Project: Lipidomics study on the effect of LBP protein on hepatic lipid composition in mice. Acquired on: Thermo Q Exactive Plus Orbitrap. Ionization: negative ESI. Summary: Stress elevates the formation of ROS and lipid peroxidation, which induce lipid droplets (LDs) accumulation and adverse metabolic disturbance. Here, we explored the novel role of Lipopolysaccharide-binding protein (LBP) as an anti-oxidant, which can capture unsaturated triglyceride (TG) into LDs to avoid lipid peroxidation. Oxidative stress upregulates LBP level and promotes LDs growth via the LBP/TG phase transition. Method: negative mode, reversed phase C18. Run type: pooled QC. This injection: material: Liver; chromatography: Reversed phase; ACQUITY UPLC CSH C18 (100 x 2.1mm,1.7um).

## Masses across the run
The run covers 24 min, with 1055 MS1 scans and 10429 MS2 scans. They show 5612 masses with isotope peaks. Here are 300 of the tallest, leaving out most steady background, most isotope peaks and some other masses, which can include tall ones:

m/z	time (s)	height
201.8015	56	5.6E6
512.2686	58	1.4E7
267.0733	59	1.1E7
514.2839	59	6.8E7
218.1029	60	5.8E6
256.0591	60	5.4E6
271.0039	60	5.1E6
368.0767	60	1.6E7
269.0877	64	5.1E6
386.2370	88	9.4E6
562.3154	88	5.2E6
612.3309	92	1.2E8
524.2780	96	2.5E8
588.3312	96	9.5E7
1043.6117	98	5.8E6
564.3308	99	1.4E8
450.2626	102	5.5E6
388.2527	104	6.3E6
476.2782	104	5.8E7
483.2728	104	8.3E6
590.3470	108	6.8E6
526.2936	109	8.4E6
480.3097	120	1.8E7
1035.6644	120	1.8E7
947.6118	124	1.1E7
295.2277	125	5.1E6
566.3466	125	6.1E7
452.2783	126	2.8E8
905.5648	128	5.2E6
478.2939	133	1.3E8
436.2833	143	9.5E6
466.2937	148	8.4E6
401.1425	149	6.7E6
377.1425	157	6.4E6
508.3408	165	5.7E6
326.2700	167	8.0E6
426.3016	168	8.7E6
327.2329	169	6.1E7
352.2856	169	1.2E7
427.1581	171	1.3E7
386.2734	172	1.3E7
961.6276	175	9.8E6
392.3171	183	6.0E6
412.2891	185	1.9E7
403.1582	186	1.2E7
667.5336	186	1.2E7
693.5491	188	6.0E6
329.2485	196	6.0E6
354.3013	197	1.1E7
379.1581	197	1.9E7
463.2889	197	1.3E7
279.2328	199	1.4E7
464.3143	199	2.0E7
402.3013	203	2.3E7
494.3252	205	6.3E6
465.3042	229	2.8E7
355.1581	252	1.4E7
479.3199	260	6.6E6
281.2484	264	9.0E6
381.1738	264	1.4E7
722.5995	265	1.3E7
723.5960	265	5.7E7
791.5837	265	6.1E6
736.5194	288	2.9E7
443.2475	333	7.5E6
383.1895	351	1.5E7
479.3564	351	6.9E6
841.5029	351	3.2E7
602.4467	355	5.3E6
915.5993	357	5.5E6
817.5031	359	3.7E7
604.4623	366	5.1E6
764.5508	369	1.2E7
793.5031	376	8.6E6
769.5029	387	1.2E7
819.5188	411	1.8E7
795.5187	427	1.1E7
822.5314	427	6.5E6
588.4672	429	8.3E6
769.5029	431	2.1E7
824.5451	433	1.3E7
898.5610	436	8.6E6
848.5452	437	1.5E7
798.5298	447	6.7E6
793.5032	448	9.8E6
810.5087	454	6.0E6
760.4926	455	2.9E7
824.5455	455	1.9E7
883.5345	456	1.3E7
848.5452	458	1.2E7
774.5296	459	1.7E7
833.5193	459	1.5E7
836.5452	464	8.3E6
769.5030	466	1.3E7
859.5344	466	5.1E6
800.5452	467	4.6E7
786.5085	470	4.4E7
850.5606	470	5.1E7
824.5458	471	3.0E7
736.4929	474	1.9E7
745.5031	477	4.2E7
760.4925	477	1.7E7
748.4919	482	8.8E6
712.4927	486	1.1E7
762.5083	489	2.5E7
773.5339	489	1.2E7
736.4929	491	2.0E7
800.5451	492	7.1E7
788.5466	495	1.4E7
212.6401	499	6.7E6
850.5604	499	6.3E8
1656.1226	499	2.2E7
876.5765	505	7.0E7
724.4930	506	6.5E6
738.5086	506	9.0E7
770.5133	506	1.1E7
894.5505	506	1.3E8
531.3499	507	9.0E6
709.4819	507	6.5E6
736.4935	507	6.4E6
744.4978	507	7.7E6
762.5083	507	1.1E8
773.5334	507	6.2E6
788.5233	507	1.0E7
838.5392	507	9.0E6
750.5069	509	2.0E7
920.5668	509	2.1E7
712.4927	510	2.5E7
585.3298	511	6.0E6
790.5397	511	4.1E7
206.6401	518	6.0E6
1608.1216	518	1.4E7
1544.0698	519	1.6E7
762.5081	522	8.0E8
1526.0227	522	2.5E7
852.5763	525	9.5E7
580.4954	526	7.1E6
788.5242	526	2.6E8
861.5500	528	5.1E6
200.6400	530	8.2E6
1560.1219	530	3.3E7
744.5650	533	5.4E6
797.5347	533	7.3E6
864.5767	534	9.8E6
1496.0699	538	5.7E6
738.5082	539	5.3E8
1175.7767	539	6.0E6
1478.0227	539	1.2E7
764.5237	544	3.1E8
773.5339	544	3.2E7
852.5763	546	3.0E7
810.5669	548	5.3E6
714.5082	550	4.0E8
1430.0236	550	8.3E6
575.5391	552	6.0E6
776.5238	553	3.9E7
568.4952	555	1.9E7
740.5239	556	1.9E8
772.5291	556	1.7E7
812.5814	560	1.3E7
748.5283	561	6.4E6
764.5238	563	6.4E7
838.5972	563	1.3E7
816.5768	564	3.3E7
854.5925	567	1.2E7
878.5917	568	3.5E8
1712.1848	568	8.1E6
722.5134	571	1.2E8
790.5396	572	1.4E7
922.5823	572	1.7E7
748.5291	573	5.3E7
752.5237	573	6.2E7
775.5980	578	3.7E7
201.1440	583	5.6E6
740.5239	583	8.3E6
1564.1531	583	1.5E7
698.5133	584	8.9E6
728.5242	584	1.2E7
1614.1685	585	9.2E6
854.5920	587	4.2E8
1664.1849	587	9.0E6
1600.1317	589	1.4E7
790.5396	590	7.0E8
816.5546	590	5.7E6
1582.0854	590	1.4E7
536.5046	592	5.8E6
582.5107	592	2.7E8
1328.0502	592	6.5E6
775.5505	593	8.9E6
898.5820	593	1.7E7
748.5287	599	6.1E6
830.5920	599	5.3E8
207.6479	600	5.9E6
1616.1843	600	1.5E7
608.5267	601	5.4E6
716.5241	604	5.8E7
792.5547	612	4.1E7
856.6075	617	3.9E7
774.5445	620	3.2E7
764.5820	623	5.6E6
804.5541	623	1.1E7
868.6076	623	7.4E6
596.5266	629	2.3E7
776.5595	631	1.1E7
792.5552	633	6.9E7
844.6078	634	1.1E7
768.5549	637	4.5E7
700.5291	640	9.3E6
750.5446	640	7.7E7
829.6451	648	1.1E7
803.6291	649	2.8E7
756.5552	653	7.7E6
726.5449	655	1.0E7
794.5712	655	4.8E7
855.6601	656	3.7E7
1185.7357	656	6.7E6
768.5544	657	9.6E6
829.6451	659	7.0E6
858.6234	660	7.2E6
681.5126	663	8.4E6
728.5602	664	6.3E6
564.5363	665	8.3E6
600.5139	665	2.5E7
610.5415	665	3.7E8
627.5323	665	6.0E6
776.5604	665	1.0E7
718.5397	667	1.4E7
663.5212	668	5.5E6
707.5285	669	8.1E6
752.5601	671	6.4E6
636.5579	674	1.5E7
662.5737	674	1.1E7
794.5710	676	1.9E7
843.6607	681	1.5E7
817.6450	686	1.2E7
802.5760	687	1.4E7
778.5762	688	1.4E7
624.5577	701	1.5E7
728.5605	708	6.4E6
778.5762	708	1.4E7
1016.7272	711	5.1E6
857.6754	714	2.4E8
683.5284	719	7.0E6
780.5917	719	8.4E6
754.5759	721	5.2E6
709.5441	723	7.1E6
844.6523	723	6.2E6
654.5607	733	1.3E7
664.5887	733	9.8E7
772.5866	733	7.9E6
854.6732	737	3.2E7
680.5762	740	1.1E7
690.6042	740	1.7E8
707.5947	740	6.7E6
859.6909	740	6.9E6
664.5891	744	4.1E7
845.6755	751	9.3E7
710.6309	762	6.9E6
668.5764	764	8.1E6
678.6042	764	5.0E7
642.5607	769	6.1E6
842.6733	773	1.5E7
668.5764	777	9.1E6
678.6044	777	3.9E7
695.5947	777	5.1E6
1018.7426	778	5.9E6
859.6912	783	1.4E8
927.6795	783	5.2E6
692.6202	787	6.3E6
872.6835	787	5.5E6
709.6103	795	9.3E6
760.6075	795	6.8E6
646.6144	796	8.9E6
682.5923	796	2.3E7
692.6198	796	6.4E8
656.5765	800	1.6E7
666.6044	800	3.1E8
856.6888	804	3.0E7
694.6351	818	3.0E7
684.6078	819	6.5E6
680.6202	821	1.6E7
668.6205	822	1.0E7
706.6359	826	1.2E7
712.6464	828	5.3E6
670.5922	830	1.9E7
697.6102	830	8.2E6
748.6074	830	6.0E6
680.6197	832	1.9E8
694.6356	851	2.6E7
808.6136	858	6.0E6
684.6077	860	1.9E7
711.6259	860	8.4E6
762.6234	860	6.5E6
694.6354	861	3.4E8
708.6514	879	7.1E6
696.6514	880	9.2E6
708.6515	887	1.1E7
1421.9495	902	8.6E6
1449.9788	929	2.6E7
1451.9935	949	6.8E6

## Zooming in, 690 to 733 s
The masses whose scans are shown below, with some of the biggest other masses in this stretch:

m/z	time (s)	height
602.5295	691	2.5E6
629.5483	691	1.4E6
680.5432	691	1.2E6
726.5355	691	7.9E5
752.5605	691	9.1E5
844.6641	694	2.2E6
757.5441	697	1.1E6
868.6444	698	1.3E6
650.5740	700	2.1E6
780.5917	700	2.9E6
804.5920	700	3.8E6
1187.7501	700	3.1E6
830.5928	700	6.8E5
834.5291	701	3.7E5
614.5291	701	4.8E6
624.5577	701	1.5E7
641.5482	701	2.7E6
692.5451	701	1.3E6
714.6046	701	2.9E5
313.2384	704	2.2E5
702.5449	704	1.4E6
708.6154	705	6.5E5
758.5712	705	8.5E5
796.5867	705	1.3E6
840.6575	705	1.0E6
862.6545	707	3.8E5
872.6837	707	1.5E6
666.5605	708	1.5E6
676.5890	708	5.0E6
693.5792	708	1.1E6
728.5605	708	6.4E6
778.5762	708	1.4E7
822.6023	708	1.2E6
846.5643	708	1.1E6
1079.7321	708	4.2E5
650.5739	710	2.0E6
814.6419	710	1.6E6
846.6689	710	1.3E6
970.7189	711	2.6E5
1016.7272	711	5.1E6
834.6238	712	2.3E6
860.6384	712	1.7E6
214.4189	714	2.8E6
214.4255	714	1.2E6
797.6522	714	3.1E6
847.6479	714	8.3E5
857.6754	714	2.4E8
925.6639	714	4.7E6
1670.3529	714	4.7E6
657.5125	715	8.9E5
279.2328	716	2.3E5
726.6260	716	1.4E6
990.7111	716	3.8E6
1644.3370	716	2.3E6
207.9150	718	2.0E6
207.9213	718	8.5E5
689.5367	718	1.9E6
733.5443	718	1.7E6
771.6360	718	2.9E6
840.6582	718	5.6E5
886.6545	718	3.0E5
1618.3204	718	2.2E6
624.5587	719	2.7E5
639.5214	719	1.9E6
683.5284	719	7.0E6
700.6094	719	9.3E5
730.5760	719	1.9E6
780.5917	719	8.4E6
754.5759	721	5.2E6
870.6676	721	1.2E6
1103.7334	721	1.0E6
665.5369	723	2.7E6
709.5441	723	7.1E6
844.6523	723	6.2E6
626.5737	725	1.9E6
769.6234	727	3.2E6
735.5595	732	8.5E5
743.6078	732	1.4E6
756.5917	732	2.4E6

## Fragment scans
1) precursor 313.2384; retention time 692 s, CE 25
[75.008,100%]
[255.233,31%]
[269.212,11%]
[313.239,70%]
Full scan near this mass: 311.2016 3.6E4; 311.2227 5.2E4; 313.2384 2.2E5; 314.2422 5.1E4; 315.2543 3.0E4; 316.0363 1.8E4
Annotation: Ion C18H33O4-, likely [M-H]- of C18H34O4; structure open.

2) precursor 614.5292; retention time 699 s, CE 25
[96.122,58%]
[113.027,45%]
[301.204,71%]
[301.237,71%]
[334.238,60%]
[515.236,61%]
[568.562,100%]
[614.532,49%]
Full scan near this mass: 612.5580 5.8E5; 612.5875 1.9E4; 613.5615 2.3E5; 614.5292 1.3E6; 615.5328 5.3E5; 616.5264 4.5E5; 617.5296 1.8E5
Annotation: Ion formula probably C37H73ClNO3-. This ion alone may not settle the call. Much of the strong signal is not assigned to this ion.

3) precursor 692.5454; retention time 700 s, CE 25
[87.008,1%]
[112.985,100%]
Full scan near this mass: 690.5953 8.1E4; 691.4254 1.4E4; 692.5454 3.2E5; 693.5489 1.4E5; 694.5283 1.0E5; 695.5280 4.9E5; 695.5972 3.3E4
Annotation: Elutes with scan 2, and the two masses fit one molecule, C37H73NO3, as [M+Cl]- there and [M+CF3COO]- here. Without that clue: Ion formula probably C39H75NNaO7-. This ion alone may not settle the call.
Fragment ions: m/z 112.985 C2H2NaO4-

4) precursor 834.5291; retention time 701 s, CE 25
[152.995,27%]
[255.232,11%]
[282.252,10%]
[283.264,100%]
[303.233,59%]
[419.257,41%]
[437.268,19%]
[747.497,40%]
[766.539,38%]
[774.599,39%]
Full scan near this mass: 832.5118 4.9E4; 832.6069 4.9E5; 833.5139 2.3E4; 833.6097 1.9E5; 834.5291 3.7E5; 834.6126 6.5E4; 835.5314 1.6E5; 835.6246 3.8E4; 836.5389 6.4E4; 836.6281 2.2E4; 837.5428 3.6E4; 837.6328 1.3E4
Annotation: phosphatidylserine; PS 40:6; C46H78NO10P; [M-H]-.
Fragment ions: m/z 152.995 C3H6O5P-; m/z 255.232 C16H31O2-; m/z 283.264 C18H35O2-; m/z 303.233 C20H31O2-; m/z 419.257 C21H40O6P-; m/z 437.268 C21H42O7P-; m/z 747.497 C43H72O8P-

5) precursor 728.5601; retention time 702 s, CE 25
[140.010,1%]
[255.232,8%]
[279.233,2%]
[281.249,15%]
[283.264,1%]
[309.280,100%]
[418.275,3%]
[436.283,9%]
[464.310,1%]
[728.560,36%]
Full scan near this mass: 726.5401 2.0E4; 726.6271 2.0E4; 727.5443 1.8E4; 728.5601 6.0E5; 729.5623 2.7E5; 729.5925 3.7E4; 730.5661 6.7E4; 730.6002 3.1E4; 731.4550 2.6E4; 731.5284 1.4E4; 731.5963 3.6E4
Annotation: The ion is C41H79NO7P-.
Fragment ions: m/z 255.232 C16H31O2-; m/z 281.249 C18H33O2-; m/z 309.280 C20H37O2-; m/z 436.283 C21H43NO6P-; m/z 728.560 precursor

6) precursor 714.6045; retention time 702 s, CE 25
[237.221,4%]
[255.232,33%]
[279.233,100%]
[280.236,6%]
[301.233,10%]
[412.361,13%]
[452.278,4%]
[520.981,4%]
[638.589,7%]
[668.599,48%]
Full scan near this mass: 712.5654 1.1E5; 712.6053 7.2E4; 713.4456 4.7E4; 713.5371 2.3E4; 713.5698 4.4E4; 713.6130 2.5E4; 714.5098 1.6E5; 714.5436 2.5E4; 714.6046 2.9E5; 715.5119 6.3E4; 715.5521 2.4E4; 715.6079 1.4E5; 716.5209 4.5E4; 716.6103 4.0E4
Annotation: Ion formula probably C45H80NO5-.
Fragment ions: m/z 279.233 C18H31O2-; m/z 638.589 C43H76NO2-; m/z 668.599 C44H78NO3-

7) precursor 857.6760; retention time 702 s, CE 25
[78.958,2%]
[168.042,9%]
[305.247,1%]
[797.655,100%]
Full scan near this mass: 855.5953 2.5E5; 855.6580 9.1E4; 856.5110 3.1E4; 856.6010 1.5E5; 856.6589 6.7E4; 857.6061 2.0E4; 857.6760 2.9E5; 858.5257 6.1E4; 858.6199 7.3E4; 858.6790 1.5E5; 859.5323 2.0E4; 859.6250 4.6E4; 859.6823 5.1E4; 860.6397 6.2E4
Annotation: [M+HCOO]- of SM 42:2;O2, C47H93N2O6P.
Fragment ions: m/z 168.042 C4H11NO4P-; m/z 797.655 C46H90N2O6P-

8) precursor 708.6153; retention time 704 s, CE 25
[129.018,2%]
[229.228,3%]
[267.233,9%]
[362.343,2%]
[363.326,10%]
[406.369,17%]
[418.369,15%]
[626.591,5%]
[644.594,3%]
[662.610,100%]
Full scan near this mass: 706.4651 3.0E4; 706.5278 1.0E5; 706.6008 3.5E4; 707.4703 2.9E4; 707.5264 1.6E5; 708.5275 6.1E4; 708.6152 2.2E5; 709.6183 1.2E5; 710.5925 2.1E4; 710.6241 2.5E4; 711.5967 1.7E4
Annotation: The ion is C43H82NO6-.
Fragment ions: m/z 267.233 C17H31O2-; m/z 363.326 C24H43O2-; m/z 406.369 C26H48NO2-; m/z 418.369 C27H48NO2-; m/z 662.610 C42H80NO4-

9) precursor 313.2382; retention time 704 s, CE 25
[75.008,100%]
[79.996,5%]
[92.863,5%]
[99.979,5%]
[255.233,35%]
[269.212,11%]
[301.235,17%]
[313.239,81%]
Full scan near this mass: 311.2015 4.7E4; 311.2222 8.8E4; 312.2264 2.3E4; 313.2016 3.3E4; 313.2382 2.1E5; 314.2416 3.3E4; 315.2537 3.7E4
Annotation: Ion C18H33O4-, likely [M-H]- of C18H34O4; structure open.

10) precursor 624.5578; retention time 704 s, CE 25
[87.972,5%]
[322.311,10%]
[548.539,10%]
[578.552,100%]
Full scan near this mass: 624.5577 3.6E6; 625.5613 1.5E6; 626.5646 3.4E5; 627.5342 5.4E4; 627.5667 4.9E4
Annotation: Comes out with scan 2, and together they fit one molecule, C37H73NO3, as [M+Cl]- there and [M+HCOO]- here. So this ion is probably C38H74NO5-.
Fragment ions: m/z 322.311 C21H40NO-; m/z 578.552 C37H72NO3-

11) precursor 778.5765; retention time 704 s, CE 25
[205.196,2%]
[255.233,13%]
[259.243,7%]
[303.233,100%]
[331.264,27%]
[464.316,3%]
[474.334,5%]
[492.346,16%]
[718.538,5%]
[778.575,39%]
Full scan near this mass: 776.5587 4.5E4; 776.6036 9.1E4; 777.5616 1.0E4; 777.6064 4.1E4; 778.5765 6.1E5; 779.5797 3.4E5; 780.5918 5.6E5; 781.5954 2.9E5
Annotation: Ion C45H81NO7P-, likely [M-H]- of C45H82NO7P; structure open.
Fragment ions: m/z 255.233 C16H31O2-; m/z 259.243 C19H31-; m/z 303.233 C20H31O2-; m/z 331.264 C22H35O2-; m/z 474.334 C25H49NO5P-; m/z 492.346 C25H51NO6P-; m/z 778.575 precursor

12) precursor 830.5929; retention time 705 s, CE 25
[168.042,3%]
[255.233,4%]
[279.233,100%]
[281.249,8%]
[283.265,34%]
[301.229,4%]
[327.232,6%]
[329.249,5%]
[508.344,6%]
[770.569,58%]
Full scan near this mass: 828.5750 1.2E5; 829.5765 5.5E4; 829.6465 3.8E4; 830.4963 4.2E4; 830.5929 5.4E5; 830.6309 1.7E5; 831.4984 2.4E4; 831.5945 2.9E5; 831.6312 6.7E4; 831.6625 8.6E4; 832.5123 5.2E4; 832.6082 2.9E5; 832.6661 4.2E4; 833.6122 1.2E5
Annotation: [M+HCOO]- of PC 18:0_18:2, C44H84NO8P (rule-based lipid annotation).
Fragment ions: m/z 279.233 C18H31O2-; m/z 281.249 C18H33O2-; m/z 283.265 C18H35O2-; m/z 327.232 C22H31O2-; m/z 329.249 C22H33O2-; m/z 770.569 C43H81NO8P-

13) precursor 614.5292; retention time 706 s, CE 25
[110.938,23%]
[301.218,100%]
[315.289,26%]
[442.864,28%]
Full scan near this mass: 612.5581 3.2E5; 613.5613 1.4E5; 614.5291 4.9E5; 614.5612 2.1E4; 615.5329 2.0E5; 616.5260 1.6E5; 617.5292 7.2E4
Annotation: Likely the lipid Cer 37:1;O2 (C37H73NO3, [M+Cl]-). This ion alone may not settle the call.

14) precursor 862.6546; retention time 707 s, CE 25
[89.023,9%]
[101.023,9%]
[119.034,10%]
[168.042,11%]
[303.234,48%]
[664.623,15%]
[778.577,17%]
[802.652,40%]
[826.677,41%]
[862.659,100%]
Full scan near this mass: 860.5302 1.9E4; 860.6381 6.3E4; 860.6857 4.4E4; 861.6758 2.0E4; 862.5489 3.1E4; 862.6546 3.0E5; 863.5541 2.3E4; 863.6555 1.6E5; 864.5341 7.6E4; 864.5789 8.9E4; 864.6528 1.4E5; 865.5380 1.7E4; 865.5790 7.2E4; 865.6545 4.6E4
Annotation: Losses from the precursor: HCl to 826.677.

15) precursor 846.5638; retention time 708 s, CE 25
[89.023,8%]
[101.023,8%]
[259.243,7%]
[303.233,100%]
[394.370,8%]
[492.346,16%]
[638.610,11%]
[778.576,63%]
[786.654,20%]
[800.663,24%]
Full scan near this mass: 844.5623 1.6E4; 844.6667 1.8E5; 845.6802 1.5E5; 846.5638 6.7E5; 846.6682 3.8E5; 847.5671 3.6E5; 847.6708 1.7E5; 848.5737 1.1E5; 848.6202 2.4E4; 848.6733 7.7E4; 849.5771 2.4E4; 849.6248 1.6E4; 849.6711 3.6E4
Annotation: Elutes with scan 11, and together they fit one molecule, C45H82NO7P, as [M-H]- there and [M-H+HCOONa]- here. Likely the lipid PE O-40:5 (C45H82NO7P, [M-H+HCOONa]-). This ion alone may not settle the call.
Fragment ions: m/z 101.023 C4H5O3-; m/z 259.243 C19H31-; m/z 303.233 C20H31O2-; m/z 638.610 C40H80NO4-; m/z 778.576 C45H81NO7P-

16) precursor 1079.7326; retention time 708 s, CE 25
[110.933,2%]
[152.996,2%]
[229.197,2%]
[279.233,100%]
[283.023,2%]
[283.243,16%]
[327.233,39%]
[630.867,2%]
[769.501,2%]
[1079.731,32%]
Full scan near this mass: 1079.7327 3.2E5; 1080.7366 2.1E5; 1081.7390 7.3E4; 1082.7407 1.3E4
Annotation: Ion C64H104O11P-, likely [M-H]- of C64H105O11P; structure open.
Fragment ions: m/z 279.233 C18H31O2-; m/z 283.243 C21H31-; m/z 327.233 C22H31O2-; m/z 1079.731 precursor

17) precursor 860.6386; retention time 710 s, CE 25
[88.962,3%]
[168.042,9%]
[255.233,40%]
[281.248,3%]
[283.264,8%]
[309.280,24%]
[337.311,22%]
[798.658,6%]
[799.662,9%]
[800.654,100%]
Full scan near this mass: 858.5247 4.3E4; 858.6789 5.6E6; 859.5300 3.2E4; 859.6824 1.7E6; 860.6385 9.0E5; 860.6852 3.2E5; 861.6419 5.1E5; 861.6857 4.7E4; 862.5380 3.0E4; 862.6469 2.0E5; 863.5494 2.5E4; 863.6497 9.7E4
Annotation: Ion formula probably C47H91NO10P-.
Fragment ions: m/z 168.042 C4H11NO4P-; m/z 255.233 C16H31O2-; m/z 283.264 C18H35O2-; m/z 309.280 C20H37O2-; m/z 337.311 C22H41O2-

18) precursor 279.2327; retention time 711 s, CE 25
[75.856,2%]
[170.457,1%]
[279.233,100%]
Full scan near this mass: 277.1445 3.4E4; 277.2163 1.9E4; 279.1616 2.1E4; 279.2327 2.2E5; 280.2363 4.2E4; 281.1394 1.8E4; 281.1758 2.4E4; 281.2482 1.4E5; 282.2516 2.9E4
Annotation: Ion formula probably C18H31O2-. This scan alone may not settle the call.

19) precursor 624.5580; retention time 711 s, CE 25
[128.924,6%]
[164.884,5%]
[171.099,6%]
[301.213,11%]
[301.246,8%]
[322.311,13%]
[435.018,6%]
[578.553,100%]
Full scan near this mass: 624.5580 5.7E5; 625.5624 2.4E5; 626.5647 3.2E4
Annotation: Comes out with scan 13, and together they fit one molecule, C37H73NO3, as [M+Cl]- there and [M+HCOO]- here. The ion is then C38H74NO5-.

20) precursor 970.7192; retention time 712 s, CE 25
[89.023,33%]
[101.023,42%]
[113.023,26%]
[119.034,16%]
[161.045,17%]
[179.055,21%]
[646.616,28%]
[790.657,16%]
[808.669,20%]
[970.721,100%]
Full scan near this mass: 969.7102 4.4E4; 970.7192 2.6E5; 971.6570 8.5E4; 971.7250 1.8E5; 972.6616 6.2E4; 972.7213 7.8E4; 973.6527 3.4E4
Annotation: The ion is C54H100NO13-.
Fragment ions: m/z 113.023 C5H5O3-; m/z 119.034 C4H7O4-; m/z 161.045 C6H9O5-; m/z 179.055 C6H11O6-; m/z 790.657 C48H88NO7-; m/z 808.669 C48H90NO8-; m/z 970.721 precursor

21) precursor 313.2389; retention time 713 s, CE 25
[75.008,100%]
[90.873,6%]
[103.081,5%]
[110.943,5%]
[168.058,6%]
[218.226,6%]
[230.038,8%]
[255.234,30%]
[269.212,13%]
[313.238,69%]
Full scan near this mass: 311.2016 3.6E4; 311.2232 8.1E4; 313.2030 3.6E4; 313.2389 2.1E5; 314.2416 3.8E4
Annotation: Ion C18H33O4-, likely [M-H]- of C18H34O4; structure open.

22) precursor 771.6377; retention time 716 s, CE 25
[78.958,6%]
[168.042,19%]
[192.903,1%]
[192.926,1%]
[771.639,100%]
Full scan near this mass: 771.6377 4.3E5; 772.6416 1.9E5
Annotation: Likely the lipid SM 39:1;O2 (C44H89N2O6P, [M-H]-).
Fragment ions: m/z 168.042 C4H11NO4P-; m/z 771.639 precursor

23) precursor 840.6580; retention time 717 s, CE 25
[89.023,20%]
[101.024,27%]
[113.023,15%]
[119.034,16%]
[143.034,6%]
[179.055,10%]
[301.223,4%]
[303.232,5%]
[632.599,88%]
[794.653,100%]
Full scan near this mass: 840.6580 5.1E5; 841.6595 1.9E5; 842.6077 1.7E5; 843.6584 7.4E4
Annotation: The ion is C48H90NO10-.
Fragment ions: m/z 101.024 C4H5O3-; m/z 113.023 C5H5O3-; m/z 143.034 C6H7O4-; m/z 179.055 C6H11O6-; m/z 632.599 C41H78NO3-; m/z 794.653 C47H88NO8-

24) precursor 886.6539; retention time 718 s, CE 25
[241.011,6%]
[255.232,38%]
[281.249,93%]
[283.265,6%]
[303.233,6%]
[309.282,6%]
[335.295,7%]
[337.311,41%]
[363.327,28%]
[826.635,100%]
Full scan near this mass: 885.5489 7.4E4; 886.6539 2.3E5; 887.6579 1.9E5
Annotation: [M+HCOO]- of PC 40:2, C48H92NO8P (rule-based lipid annotation).
Fragment ions: m/z 241.011 C6H10O8P-; m/z 255.232 C16H31O2-; m/z 281.249 C18H33O2-; m/z 303.233 C20H31O2-; m/z 335.295 C22H39O2-; m/z 337.311 C22H41O2-; m/z 363.327 C24H43O2-

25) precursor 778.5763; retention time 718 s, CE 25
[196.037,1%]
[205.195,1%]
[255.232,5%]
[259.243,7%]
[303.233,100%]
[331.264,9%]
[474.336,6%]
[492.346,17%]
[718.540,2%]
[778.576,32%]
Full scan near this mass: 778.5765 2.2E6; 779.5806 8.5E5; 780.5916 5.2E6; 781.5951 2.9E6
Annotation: Appears at about the same time as scan 15, and together they fit one molecule, C45H82NO7P, as [M-H+HCOONa]- there and [M-H]- here. The ion is then C45H81NO7P-.
Fragment ions: m/z 255.232 C16H31O2-; m/z 259.243 C19H31-; m/z 303.233 C20H31O2-; m/z 331.264 C22H35O2-; m/z 474.336 C25H49NO5P-; m/z 492.346 C25H51NO6P-; m/z 778.576 precursor

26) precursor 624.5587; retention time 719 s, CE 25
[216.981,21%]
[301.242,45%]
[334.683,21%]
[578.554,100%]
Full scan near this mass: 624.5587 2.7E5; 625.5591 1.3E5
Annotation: The ion is C38H74NO5-. This scan alone may not settle the call.

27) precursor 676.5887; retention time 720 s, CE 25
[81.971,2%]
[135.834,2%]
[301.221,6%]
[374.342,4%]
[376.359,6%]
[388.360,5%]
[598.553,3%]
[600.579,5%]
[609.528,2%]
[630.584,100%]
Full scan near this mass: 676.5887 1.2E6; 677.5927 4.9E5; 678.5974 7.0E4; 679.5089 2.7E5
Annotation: The ion is C42H78NO5-.
Fragment ions: m/z 376.359 C25H46NO-; m/z 630.584 C41H76NO3-

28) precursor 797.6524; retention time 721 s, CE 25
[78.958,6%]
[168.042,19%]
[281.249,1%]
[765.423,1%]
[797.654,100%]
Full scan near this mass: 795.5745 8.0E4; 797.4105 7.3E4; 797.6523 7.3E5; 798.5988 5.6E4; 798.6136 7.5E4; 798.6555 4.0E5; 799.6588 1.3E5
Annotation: This mass peaks at the same time as that of scan 7, which has this ion among its fragments, so it may be a piece formed before the scan. Without that clue: Likely the lipid SM 41:2;O2 (C46H91N2O6P, [M-H]-).
Fragment ions: m/z 168.042 C4H11NO4P-; m/z 797.654 precursor

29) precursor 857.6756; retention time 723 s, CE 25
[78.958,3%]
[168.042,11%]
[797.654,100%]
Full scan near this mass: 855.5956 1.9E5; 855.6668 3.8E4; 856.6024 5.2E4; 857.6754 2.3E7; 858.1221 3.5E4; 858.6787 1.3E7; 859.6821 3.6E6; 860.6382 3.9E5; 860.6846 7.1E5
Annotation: [M+HCOO]- of SM 42:2;O2, C47H93N2O6P.
Fragment ions: m/z 168.042 C4H11NO4P-; m/z 797.654 C46H90N2O6P-

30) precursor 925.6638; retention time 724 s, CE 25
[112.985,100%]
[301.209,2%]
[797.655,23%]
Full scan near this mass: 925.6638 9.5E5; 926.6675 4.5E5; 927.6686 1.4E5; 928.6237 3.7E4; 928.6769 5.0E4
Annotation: This mass peaks at the same time as that of scan 7, and the two masses fit one molecule, C47H93N2O6P, as [M+HCOO]- there and [M+HCOO+HCOONa]- here. The ion is then C49H95N2NaO10P-.
Fragment ions: m/z 112.985 C2H2NaO4-; m/z 797.655 C46H90N2O6P-

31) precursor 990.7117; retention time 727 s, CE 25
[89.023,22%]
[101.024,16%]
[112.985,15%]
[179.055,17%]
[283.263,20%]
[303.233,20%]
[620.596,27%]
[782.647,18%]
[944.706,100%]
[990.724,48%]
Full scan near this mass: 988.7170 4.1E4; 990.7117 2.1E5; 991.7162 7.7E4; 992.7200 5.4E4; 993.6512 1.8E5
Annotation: Ion formula probably C53H100NO15-.
Fragment ions: m/z 101.024 C4H5O3-; m/z 179.055 C6H11O6-; m/z 283.263 C18H35O2-; m/z 303.233 C20H31O2-; m/z 620.596 C40H78NO3-; m/z 944.706 C52H98NO13-

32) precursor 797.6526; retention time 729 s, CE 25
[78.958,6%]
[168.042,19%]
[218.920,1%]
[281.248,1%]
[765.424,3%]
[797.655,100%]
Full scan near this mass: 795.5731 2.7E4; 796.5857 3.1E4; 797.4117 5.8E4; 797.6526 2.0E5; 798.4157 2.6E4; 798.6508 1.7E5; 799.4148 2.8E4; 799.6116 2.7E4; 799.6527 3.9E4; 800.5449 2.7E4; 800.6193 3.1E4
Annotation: This mass peaks at the same time as that of scan 7, which has this ion among its fragments, so it may be a piece broken off in the ion source. Going by this scan only: Likely the lipid SM 41:2;O2 (C46H91N2O6P, [M-H]-).
Fragment ions: m/z 168.042 C4H11NO4P-; m/z 281.248 C18H33O2-; m/z 797.655 precursor

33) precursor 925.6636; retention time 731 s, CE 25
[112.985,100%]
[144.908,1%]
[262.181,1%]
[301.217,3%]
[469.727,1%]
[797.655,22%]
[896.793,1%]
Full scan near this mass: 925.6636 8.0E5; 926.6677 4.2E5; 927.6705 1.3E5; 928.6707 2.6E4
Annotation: This mass peaks at the same time as that of scan 7, and the two masses fit one molecule, C47H93N2O6P, as [M+HCOO]- there and [M+HCOO+HCOONa]- here. The ion is then C49H95N2NaO10P-.
Fragment ions: m/z 112.985 C2H2NaO4-; m/z 797.655 C46H90N2O6P-

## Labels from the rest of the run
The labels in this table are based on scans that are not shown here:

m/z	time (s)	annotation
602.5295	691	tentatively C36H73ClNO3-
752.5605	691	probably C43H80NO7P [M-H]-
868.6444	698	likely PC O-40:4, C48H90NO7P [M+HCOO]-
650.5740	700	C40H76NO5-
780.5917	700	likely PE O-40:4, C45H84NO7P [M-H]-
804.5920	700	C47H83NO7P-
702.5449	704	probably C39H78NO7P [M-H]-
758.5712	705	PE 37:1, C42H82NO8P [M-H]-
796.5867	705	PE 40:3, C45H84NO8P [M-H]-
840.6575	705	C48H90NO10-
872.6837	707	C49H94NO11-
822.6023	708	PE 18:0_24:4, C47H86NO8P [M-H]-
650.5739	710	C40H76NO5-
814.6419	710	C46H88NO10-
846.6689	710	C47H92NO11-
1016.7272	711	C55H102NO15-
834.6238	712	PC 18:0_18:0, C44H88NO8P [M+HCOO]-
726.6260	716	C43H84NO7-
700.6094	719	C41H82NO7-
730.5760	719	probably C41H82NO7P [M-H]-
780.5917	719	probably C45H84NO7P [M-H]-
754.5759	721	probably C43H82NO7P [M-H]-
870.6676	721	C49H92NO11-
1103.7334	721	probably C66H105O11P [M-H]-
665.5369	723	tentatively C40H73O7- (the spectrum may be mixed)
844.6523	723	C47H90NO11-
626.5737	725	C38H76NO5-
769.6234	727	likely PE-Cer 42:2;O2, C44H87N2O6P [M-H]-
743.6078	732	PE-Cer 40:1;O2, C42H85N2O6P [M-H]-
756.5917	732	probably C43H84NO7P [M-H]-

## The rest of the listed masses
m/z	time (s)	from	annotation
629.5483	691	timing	probably [M+NO3]- of the molecule that gives 602.5295 (tentatively C36H73NO3)
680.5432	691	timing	probably [M+CF3COO]- of the molecule that gives 602.5295 (tentatively C36H73NO3)
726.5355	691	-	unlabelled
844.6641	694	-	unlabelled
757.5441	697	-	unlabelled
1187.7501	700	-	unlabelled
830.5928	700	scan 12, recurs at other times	PC 18:0_18:2, C44H84NO8P [M+HCOO]- (perhaps background, or a peak's tail)
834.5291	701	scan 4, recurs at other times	PS 40:6, C46H78NO10P [M-H]- (perhaps background, or a peak's tail)
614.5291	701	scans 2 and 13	likely Cer 37:1;O2, C37H73NO3 [M+Cl]-
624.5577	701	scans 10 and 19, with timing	probably [M+HCOO]- of the molecule that gives 614.5291 (likely Cer 37:1;O2)
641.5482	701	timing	probably [M+NO3]- of the molecule that gives 614.5291 (likely Cer 37:1;O2)
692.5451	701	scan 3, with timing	tentatively C39H75NNaO7-, though it may just be [M+CF3COO]- of the molecule that gives 614.5291 (likely Cer 37:1;O2)
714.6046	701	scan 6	tentatively C45H80NO5-
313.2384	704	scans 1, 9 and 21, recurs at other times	probably C18H34O4 [M-H]- (perhaps background, or a peak's tail)
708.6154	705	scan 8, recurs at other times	C43H82NO6- (perhaps background, or a peak's tail)
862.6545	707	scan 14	unlabelled
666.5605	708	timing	probably [M+Cl]- of the molecule that gives 676.5890 (C41H77NO3)
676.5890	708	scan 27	C42H78NO5-, which with 666.5605 and 693.5792 fits [M+HCOO]- of C41H77NO3
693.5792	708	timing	probably [M+NO3]- of the molecule that gives 676.5890 (C41H77NO3)
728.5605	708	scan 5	C41H79NO7P-
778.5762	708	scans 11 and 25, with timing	probably [M-H]- of the molecule that gives 846.5643 (likely PE O-40:5)
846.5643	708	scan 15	likely PE O-40:5, C45H82NO7P [M-H+HCOONa]-
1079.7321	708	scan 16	probably C64H105O11P [M-H]-
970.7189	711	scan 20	C54H100NO13-
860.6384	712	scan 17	tentatively C47H91NO10P-
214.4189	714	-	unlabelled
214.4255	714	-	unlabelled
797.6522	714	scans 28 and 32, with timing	likely SM 41:2;O2, C46H91N2O6P [M-H]-, though it may just be an in-source fragment of the molecule that gives 857.6754 (SM 42:2;O2)
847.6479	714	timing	probably [M+Cl]- of the molecule that gives 857.6754 (SM 42:2;O2)
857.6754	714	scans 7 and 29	SM 42:2;O2, C47H93N2O6P [M+HCOO]-
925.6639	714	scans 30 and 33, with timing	probably [M+HCOO+HCOONa]- of the molecule that gives 857.6754 (SM 42:2;O2)
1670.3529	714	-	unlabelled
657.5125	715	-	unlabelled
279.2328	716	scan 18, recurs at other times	tentatively C18H31O2- (perhaps background, or a peak's tail)
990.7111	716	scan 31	tentatively C53H100NO15-
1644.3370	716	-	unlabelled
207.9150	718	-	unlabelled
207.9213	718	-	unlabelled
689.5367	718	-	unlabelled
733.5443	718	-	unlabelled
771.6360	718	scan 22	likely SM 39:1;O2, C44H89N2O6P [M-H]-
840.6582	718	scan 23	C48H90NO10-
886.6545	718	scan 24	PC 40:2, C48H92NO8P [M+HCOO]-
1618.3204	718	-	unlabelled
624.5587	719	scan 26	probably C38H74NO5-
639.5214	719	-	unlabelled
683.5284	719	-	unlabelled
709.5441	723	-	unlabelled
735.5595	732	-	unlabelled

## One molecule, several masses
- At 691 s, 3 masses probably come from one molecule, C36H73NO3: 602.5295 [M+Cl]-, 629.5483 [M+NO3]- and 680.5432 [M+CF3COO]-.
- At 701 s, 3 masses probably come from one molecule, likely Cer 37:1;O2 (C37H73NO3): 614.5291 [M+Cl]-, 624.5577 [M+HCOO]- and 641.5482 [M+NO3]-.
- At 708 s, 2 masses probably come from one molecule, likely PE O-40:5 (C45H82NO7P): 846.5643 [M-H+HCOONa]- and 778.5762 [M-H]-.
- At 708 s, 3 masses probably come from one molecule, C41H77NO3: 676.5890 [M+HCOO]-, 666.5605 [M+Cl]- and 693.5792 [M+NO3]-.
- At 714 s, 3 masses probably come from one molecule, SM 42:2;O2 (C47H93N2O6P): 857.6754 [M+HCOO]-, 847.6479 [M+Cl]- and 925.6639 [M+HCOO+HCOONa]-.